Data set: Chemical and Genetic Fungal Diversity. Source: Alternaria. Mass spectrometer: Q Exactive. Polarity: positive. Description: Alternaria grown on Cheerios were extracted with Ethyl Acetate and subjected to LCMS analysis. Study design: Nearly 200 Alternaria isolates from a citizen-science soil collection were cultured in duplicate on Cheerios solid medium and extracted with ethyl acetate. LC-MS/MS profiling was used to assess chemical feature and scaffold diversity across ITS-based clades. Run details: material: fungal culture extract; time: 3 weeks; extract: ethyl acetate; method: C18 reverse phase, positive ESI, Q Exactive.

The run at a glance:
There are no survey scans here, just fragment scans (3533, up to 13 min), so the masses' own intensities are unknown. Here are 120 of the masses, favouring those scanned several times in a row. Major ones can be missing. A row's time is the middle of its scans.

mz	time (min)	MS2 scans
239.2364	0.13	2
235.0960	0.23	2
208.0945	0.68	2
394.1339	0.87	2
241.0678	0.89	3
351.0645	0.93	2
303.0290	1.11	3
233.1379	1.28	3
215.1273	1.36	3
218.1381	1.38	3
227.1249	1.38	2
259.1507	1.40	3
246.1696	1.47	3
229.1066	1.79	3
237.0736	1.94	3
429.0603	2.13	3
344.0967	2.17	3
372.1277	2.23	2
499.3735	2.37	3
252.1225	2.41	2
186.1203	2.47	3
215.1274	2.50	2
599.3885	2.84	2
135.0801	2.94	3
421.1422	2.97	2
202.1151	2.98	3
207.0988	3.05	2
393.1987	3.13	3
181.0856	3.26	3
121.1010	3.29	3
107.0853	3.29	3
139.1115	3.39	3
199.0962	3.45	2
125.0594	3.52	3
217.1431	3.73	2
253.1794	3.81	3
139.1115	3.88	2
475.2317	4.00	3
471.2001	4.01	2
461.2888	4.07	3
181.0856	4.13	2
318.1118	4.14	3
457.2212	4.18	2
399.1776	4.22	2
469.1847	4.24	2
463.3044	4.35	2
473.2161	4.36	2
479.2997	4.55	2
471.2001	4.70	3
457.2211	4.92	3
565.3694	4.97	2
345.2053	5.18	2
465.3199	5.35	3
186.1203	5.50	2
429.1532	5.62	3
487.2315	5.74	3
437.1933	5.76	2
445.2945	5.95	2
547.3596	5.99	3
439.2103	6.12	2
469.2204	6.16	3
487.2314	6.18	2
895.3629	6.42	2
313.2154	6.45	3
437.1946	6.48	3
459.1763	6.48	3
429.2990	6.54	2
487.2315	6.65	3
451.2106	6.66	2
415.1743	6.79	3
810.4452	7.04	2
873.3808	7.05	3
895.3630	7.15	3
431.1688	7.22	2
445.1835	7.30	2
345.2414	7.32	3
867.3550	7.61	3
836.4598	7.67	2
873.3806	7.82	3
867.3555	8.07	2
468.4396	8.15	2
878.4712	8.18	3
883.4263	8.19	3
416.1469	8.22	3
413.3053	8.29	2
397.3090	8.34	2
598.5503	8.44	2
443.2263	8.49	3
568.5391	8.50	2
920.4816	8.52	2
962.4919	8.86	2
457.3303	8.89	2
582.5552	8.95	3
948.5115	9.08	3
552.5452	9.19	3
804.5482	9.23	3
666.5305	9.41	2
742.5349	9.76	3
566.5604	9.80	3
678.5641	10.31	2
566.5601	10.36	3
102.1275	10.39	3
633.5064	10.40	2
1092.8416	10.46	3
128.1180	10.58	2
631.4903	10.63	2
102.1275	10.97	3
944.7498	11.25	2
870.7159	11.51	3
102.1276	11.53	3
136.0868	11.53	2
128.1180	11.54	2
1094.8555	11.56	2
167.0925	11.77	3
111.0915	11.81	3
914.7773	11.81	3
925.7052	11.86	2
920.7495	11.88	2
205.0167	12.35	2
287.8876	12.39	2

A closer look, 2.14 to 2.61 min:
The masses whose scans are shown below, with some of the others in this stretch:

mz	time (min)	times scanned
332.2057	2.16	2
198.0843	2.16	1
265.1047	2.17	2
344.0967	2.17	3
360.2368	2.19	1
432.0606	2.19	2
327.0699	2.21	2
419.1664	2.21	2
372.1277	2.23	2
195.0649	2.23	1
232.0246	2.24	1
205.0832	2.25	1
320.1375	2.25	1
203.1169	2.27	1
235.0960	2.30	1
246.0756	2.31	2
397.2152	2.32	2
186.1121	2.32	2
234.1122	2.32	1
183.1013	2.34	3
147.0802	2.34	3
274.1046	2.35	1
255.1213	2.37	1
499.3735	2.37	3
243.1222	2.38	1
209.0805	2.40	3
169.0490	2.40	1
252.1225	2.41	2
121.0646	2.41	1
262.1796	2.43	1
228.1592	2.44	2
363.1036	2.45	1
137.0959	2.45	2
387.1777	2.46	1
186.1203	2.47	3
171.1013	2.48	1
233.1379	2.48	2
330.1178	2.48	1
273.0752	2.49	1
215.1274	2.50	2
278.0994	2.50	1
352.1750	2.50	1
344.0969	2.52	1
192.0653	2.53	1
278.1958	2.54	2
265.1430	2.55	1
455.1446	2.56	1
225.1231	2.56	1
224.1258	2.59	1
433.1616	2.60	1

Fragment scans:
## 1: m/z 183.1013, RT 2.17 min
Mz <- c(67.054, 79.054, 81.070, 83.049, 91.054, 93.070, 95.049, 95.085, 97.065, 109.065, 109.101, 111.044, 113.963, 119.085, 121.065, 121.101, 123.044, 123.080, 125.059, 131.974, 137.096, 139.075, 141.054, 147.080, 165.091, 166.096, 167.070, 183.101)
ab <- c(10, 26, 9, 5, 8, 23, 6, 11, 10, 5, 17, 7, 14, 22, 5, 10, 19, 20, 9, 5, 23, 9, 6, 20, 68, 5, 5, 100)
Level 3: related to the [M+H]+ ion of Dihydroactinidiolide, CC1(C)CCCC2(C)OC(=O)C=C12, with +O -CH2 (+1.9793 Da). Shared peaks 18, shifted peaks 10. Formula C10H14O3, [M+H]+. Treat the relationship as a lead only.
Fragment ions: 183.101 C10H15O3+ precursor; 165.091 C10H13O2+ (loss of H2O); 147.080 C10H11O+ (loss of 2 H2O); 141.054 C7H9O3+ (loss of C3H6); 139.075 C8H11O2+ (loss of C2H4O); 137.096 C9H13O+ (loss of CH2O2); 125.059 C7H9O2+ (loss of C3H6O); 123.080 C8H11O+ (loss of C2H4O2); 123.044 C7H7O2+ (loss of C3H8O); 121.065 C8H9O+ (loss of C2H6O2); 119.085 C9H11+ (loss of CH2O2 + H2O); 111.044 C6H7O2+ (loss of C4H8O); 109.101 C8H13+ (loss of C2H2O3); 109.065 C7H9O+ (loss of C3H6O2); 97.065 C6H9O+ (loss of C4H6O2); 95.085 C7H11+ (loss of C3H4O3); 95.049 C6H7O+ (loss of C4H8O2); 93.070 C7H9+ (loss of C3H6O3); 91.054 C7H7+ (loss of C3H8O3); 83.049 C5H7O+; 81.070 C6H9+; 79.054 C6H7+; 67.054 C5H7+

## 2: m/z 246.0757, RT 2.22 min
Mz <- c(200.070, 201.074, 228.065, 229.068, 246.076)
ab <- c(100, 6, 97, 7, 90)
Likely formula C13H11NO4 ([M+H]+, ion C13H12NO4+).
Fragment ions: 246.076 C13H12NO4+ precursor; 228.065 C13H10NO3+ (loss of H2O); 200.070 C12H10NO2+ (loss of CH2O2)

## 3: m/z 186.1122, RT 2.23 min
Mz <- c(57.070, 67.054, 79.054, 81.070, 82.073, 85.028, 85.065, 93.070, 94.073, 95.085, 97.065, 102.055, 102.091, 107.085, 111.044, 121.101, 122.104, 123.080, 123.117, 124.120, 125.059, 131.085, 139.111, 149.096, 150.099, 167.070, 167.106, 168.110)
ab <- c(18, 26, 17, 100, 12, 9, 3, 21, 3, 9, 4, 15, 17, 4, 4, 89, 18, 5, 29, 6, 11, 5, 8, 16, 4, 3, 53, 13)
Composition C9H16NO3+; not identified further. This scan alone may not settle the call.

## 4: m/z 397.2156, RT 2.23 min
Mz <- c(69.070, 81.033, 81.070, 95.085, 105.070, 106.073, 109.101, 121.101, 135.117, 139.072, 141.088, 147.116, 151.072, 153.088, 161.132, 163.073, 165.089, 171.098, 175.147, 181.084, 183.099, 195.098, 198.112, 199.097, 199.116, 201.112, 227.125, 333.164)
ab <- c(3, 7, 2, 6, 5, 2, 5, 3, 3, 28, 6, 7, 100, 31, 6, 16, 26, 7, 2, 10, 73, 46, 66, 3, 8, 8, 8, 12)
Small ions: 161.132 C12H17+, 147.116 C11H15+, 109.101 C8H13+, 95.085 C7H11+, 81.033 C5H5O+.

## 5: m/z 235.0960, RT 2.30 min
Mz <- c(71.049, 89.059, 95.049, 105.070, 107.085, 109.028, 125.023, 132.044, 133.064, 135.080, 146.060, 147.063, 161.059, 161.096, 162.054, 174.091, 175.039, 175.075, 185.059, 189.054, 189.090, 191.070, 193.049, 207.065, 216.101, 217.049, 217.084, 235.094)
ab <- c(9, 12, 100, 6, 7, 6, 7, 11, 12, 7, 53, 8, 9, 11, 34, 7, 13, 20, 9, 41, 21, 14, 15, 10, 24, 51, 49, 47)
Likely formula C13H14O4 ([M+H]+, ion C13H15O4+).
Fragment ions: 235.094 C13H15O4+ precursor; 207.065 C11H11O4+ (loss of C2H4); 193.049 C10H9O4+ (loss of C3H6); 191.070 C11H11O3+ (loss of C2H4O); 189.090 C12H13O2+ (loss of CH2O2); 189.054 C11H9O3+ (loss of C2H6O); 185.059 C12H9O2+; 175.075 C11H11O2+ (loss of C2H4O2); 175.039 C10H7O3+ (loss of C3H8O); 161.096 C11H13O+ (loss of C2H2O3); 161.059 C10H9O2+ (loss of C3H6O2); 135.080 C9H11O+; 133.064 C9H9O+; 125.023 C6H5O3+; 109.028 C6H5O2+; 107.085 C8H11+; 105.070 C8H9+; 95.049 C6H7O+; 89.059 C4H9O2+; 71.049 C4H7O+

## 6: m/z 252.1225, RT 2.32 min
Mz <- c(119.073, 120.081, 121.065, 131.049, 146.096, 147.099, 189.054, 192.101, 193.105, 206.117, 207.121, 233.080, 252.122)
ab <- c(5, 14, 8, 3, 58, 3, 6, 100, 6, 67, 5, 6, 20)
Likely formula C13H17NO4 ([M+H]+, ion C13H18NO4+).
Structure candidates for C13H17NO4 [M+H]+, most likely first: COC(=O)C(C)NC(Cc1ccccc1)C(=O)O (in silico), p=0.10; 1-methyl hydrogen 3-phenyl-2(s),2'(s)-iminodipropionate, COC(=O)C(Cc1ccccc1)NC(C)C(=O)O, p=0.08; CC(CC(=O)O)NC(Cc1ccccc1)C(=O)O (in silico), p=0.04; not listed, p=0.78
Fragment ions: 252.122 C13H18NO4+ precursor; 206.117 C12H16NO2+ (loss of CH2O2); 192.101 C11H14NO2+ (loss of C2H4O2); 189.054 C11H9O3+; 146.096 C10H12N+; 121.065 C8H9O+; 120.081 C8H10N+

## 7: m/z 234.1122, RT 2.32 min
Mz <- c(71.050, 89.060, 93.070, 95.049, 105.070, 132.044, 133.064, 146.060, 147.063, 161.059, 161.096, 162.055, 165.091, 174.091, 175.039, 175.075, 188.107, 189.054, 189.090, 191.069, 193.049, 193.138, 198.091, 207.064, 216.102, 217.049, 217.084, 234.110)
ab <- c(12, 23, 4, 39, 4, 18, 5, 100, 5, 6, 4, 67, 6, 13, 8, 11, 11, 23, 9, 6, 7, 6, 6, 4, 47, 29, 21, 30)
Likely formula C13H15NO3 ([M+H]+, ion C13H16NO3+).
Fragment ions: 234.110 C13H16NO3+ precursor; 216.102 C13H14NO2+ (loss of H2O); 198.091 C13H12NO+ (loss of 2 H2O); 191.069 C11H11O3+ (loss of C2H5N); 189.090 C12H13O2+ (loss of CH3NO); 189.054 C11H9O3+ (loss of C2H7N); 188.107 C12H14NO+ (loss of CH2O2); 175.075 C11H11O2+ (loss of C2H5NO); 175.039 C10H7O3+ (loss of C3H9N); 174.091 C11H12NO+ (loss of C2H4O2); 165.091 C10H13O2+ (loss of C3H3NO); 162.055 C9H8NO2+ (loss of C4H8O); 161.096 C11H13O+ (loss of C2H3NO2); 161.059 C10H9O2+ (loss of C3H7NO); 146.060 C9H8NO+ (loss of C4H8O2); 133.064 C9H9O+; 132.044 C8H6NO+; 105.070 C8H9+; 95.049 C6H7O+; 93.070 C7H9+; 71.050 C4H7O+

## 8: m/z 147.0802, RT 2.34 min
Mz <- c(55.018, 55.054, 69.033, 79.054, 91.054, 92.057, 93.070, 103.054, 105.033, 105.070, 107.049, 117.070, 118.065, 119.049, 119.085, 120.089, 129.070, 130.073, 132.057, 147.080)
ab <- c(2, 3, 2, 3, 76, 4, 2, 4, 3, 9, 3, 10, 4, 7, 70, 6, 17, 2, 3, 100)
Composition C10H11O+; not identified further.
Fragment ions: 147.080 C10H11O+ precursor; 129.070 C10H9+ (loss of H2O); 119.085 C9H11+ (loss of CO); 119.049 C8H7O+ (loss of C2H4); 117.070 C9H9+ (loss of CH2O); 107.049 C7H7O+ (loss of C3H4); 105.070 C8H9+ (loss of C2H2O); 103.054 C8H7+ (loss of C2H4O); 91.054 C7H7+ (loss of C3H4O)

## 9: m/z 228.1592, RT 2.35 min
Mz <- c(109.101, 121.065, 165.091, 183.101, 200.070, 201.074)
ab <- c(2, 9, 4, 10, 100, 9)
Likely formula C12H18O3 ([M+NH4]+, ion C12H22NO3+). Some main peaks are unassigned, so the spectrum may be mixed.

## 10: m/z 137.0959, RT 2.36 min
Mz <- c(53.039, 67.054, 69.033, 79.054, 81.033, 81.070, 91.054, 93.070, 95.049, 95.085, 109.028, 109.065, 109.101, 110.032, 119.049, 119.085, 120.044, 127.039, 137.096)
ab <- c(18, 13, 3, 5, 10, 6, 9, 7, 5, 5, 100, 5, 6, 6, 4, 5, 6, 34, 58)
Composition C9H13O+; not identified further.

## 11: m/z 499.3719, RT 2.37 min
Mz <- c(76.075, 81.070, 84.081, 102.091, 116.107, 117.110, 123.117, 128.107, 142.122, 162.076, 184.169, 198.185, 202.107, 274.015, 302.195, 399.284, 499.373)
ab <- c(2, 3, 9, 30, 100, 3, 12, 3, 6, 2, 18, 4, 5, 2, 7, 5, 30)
Likely formula C27H50N2O6 ([M+H]+, ion C27H51N2O6+).
Fragment ions: 499.373 C27H51N2O6+ precursor; 399.284 C21H39N2O5+; 302.195 C15H28NO5+; 202.107 C9H16NO4+; 198.185 C12H24NO+; 184.169 C11H22NO+; 142.122 C8H16NO+; 123.117 C9H15+; 116.107 C6H14NO+; 102.091 C5H12NO+; 84.081 C5H10N+

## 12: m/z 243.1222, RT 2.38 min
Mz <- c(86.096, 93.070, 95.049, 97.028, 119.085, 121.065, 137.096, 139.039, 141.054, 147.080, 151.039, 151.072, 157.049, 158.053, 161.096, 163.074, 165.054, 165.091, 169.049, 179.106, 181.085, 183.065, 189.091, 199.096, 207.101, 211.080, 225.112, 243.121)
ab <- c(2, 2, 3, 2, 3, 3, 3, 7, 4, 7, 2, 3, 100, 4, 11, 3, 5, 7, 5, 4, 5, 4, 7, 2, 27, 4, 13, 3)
Likely formula C12H18O5 ([M+H]+, ion C12H19O5+).
Fragment ions: 243.121 C12H19O5+ precursor; 225.112 C12H17O4+ (loss of H2O); 207.101 C12H15O3+ (loss of 2 H2O); 189.091 C12H13O2+ (loss of 3 H2O); 183.065 C9H11O4+ (loss of C3H8O); 181.085 C10H13O3+ (loss of C2H6O2); 169.049 C8H9O4+ (loss of C4H10O); 165.091 C10H13O2+ (loss of C2H6O3); 165.054 C9H9O3+; 161.096 C11H13O+; 157.049 C7H9O4+ (loss of C5H10O); 147.080 C10H11O+; 139.039 C7H7O3+

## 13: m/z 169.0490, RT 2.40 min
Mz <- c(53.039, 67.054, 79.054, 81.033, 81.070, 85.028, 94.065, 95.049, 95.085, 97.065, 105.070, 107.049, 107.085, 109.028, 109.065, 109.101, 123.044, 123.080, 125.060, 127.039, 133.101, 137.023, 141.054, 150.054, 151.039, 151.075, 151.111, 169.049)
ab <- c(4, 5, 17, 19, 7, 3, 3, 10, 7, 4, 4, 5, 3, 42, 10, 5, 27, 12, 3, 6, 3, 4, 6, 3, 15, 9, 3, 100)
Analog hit: 2-(hydroxymethyl)benzoic acid | O=C(O)c1ccccc1CO | [M+H]+ | delta +15.9949 | +O. 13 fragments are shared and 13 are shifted. That gives C8H8O4 ([M+H]+). The link is tentative.
Fragment ions: 169.049 C8H9O4+ precursor; 151.039 C8H7O3+ (loss of H2O); 141.054 C7H9O3+ (loss of CO); 137.023 C7H5O3+ (loss of CH4O); 127.039 C6H7O3+ (loss of C2H2O); 125.060 C7H9O2+ (loss of CO2); 123.044 C7H7O2+ (loss of CH2O2); 109.028 C6H5O2+ (loss of C2H4O2); 107.049 C7H7O+ (loss of CH2O3); 97.065 C6H9O+ (loss of C2O3); 95.049 C6H7O+ (loss of C2H2O3); 85.028 C4H5O2+ (loss of C4H4O2); 81.070 C6H9+ (loss of C2O4); 81.033 C5H5O+ (loss of C3H4O3); 79.054 C6H7+ (loss of C2H2O4); 67.054 C5H7+; 53.039 C4H5+

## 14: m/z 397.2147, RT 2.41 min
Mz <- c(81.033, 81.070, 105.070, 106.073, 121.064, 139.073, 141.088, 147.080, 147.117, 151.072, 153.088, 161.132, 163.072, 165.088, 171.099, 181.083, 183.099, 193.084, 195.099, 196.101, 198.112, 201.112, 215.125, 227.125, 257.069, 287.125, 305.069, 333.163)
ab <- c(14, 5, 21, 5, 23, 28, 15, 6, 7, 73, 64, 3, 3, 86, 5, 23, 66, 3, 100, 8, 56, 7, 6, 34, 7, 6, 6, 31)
Small ions: 147.117 C11H15+, 121.064 C8H9O+, 105.070 C8H9+, 81.070 C6H9+, 81.033 C5H5O+.

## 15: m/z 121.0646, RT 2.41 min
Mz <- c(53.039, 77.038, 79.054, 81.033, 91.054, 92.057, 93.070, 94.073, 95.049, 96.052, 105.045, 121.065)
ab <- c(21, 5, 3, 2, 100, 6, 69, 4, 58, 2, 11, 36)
Composition C8H9O+; not identified further. Class: Benzene and substituted derivatives.
Fragment ions: 121.065 C8H9O+ precursor; 95.049 C6H7O+ (loss of C2H2); 93.070 C7H9+ (loss of CO); 91.054 C7H7+ (loss of CH2O); 77.038 C6H5+ (loss of C2H4O); 53.039 C4H5+ (loss of C4H4O)

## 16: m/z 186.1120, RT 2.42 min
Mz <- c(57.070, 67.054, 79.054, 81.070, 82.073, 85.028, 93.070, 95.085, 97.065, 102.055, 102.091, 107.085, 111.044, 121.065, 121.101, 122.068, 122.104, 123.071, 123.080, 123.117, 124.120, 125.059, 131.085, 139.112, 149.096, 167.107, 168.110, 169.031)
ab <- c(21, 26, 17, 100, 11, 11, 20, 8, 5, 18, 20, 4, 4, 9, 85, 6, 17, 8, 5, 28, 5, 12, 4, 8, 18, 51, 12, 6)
Likely formula C9H15NO3 ([M+H]+, ion C9H16NO3+). This scan alone may not settle the call.
Structure candidates for C9H15NO3 [M+H]+, most likely first: CC(=O)CC(=O)NC(=O)CC(C)C (in silico), p=0.06; 2-methyl-N-(3-oxobutanoyl)butanamide, CCC(C)C(=O)NC(=O)CC(C)=O, p=0.05; N-(3-oxobutanoyl)pentanamide, CCCCC(=O)NC(=O)CC(C)=O, p=0.04; not listed, p=0.85
Fragment ions: 125.059 C7H9O2+ (loss of C2H7NO); 123.080 C8H11O+ (loss of CH5NO2); 121.065 C8H9O+; 111.044 C6H7O2+ (loss of C3H9NO); 107.085 C8H11+ (loss of CH5NO3); 102.091 C5H12NO+ (loss of C4H4O2); 102.055 C4H8NO2+ (loss of C5H8O); 97.065 C6H9O+ (loss of C3H7NO2); 95.085 C7H11+ (loss of C2H5NO3); 93.070 C7H9+ (loss of C2H7NO3); 85.028 C4H5O2+; 81.070 C6H9+; 79.054 C6H7+; 67.054 C5H7+; 57.070 C4H9+

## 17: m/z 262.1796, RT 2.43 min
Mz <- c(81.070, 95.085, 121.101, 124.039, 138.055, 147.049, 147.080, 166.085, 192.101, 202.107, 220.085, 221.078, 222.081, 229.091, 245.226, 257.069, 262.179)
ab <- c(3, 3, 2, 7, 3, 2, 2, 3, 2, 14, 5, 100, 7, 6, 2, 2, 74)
Best ion formula, uncertain: C16H24NO2+. This scan alone may not settle the call. Some main peaks are unassigned, so the spectrum may be mixed.

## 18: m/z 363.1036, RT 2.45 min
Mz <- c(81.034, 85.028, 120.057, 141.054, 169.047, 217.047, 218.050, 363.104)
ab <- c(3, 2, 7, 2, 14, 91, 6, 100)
Likely formula C16H20O8 ([M+Na]+, ion C16H20NaO8+).
Fragment ions: 363.104 C16H20NaO8+ precursor; 217.047 C10H10NaO4+; 169.047 C6H10NaO4+

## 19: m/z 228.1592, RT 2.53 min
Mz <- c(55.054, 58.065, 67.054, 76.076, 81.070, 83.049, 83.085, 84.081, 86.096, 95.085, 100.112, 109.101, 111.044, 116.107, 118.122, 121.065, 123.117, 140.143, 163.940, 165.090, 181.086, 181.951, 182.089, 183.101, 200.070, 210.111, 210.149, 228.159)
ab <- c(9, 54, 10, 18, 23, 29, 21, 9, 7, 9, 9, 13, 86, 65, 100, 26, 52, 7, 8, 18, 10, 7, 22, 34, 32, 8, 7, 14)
Likely formula C12H21NO3 ([M+H]+, ion C12H22NO3+).
Fragment ions: 228.159 C12H22NO3+ precursor; 210.149 C12H20NO2+ (loss of H2O); 183.101 C10H15O3+ (loss of C2H7N); 165.090 C10H13O2+; 140.143 C9H18N+ (loss of C3H4O3); 123.117 C9H15+; 121.065 C8H9O+; 118.122 C6H16NO+; 116.107 C6H14NO+; 111.044 C6H7O2+; 109.101 C8H13+; 100.112 C6H14N+; 95.085 C7H11+; 86.096 C5H12N+; 84.081 C5H10N+; 83.085 C6H11+; 83.049 C5H7O+; 81.070 C6H9+; 76.076 C3H10NO+; 67.054 C5H7+; 58.065 C3H8N+; 55.054 C4H7+

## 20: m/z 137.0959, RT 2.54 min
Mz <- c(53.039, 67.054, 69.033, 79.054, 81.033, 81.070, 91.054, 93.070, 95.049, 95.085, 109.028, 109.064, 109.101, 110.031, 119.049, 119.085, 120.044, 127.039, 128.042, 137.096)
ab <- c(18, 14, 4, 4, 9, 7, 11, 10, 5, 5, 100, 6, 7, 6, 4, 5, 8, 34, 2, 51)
Composition C9H13O+; not identified further.

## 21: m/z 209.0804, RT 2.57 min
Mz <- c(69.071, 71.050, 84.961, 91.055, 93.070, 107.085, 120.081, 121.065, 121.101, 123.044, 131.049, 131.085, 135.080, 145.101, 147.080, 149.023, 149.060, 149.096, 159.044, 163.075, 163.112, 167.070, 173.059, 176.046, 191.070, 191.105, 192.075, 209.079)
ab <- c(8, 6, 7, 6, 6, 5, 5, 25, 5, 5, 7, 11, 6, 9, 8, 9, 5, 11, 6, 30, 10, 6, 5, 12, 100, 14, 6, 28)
Likely formula C11H12O4 ([M+H]+, ion C11H13O4+).
Fragment ions: 209.079 C11H13O4+ precursor; 191.070 C11H11O3+ (loss of H2O); 176.046 C10H8O3+•; 173.059 C11H9O2+ (loss of 2 H2O); 167.070 C9H11O3+ (loss of C2H2O); 163.075 C10H11O2+ (loss of CH2O2); 159.044 C10H7O2+; 149.060 C9H9O2+ (loss of C2H4O2); 149.023 C8H5O3+ (loss of C3H8O); 147.080 C10H11O+ (loss of CH2O3); 135.080 C9H11O+ (loss of C2H2O3); 131.085 C10H11+ (loss of CH2O4); 131.049 C9H7O+ (loss of C2H6O3); 123.044 C7H7O2+ (loss of C4H6O2); 121.065 C8H9O+ (loss of C3H4O3); 107.085 C8H11+; 93.070 C7H9+

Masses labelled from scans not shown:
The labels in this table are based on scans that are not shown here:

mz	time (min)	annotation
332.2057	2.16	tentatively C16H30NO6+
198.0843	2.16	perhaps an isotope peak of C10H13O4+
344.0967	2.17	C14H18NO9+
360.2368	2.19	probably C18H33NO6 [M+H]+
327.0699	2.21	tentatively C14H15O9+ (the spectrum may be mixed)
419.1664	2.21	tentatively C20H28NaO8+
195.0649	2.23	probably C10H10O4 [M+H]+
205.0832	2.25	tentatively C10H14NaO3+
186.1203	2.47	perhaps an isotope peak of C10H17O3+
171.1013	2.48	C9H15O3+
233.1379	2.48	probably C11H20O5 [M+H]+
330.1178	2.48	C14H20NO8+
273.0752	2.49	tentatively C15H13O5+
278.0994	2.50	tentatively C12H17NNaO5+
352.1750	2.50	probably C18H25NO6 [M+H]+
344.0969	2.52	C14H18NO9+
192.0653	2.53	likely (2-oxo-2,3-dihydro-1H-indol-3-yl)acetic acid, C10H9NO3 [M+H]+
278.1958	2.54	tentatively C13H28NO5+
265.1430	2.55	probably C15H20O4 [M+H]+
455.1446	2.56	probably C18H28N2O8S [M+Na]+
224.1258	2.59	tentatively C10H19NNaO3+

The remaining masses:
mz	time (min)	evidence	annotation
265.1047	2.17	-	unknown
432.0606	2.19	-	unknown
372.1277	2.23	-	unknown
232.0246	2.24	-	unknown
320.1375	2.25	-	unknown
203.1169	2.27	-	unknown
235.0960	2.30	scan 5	probably C13H14O4 [M+H]+
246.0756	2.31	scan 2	probably C13H11NO4 [M+H]+
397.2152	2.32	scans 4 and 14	unknown
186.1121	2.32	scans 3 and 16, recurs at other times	probably C9H15NO3 [M+H]+ (perhaps background, or a peak's tail)
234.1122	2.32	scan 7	probably C13H15NO3 [M+H]+
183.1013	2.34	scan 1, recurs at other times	probably C10H14O3 [M+H]+ (perhaps background, or a peak's tail)
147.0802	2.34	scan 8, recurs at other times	C10H11O+ (perhaps background, or a peak's tail)
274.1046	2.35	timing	probably [M+Na]+ of the molecule that gives 252.1225 (C13H17NO4)
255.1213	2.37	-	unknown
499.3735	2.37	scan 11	probably C27H50N2O6 [M+H]+
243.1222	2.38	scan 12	probably C12H18O5 [M+H]+
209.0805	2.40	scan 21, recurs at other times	probably C11H12O4 [M+H]+ (perhaps background, or a peak's tail)
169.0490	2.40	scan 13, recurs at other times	probably C8H8O4 [M+H]+ (perhaps background, or a peak's tail)
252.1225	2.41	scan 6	probably C13H17NO4 [M+H]+
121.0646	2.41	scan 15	C8H9O+
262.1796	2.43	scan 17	tentatively C16H24NO2+ (the spectrum may be mixed)
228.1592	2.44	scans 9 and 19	probably C12H18O3 [M+NH4]+ (the spectrum may be mixed)
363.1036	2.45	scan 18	probably C16H20O8 [M+Na]+
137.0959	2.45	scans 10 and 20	probably C9H13O+
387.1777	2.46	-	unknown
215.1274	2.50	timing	probably [M+H-H2O]+ of the molecule that gives 233.1379 (C11H20O5)
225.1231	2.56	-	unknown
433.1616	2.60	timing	probably [M+H]+ of the molecule that gives 455.1446 (C18H28N2O8S)

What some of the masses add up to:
- At 2.41 min, 2 masses probably come from one molecule, C13H17NO4: 252.1225 [M+H]+ and 274.1046 [M+Na]+.
- At 2.48 min, 2 masses probably come from one molecule, C11H20O5: 233.1379 [M+H]+ and 215.1274 [M+H-H2O]+.
- At 2.56 min, 2 masses probably come from one molecule, C18H28N2O8S: 455.1446 [M+Na]+ and 433.1616 [M+H]+.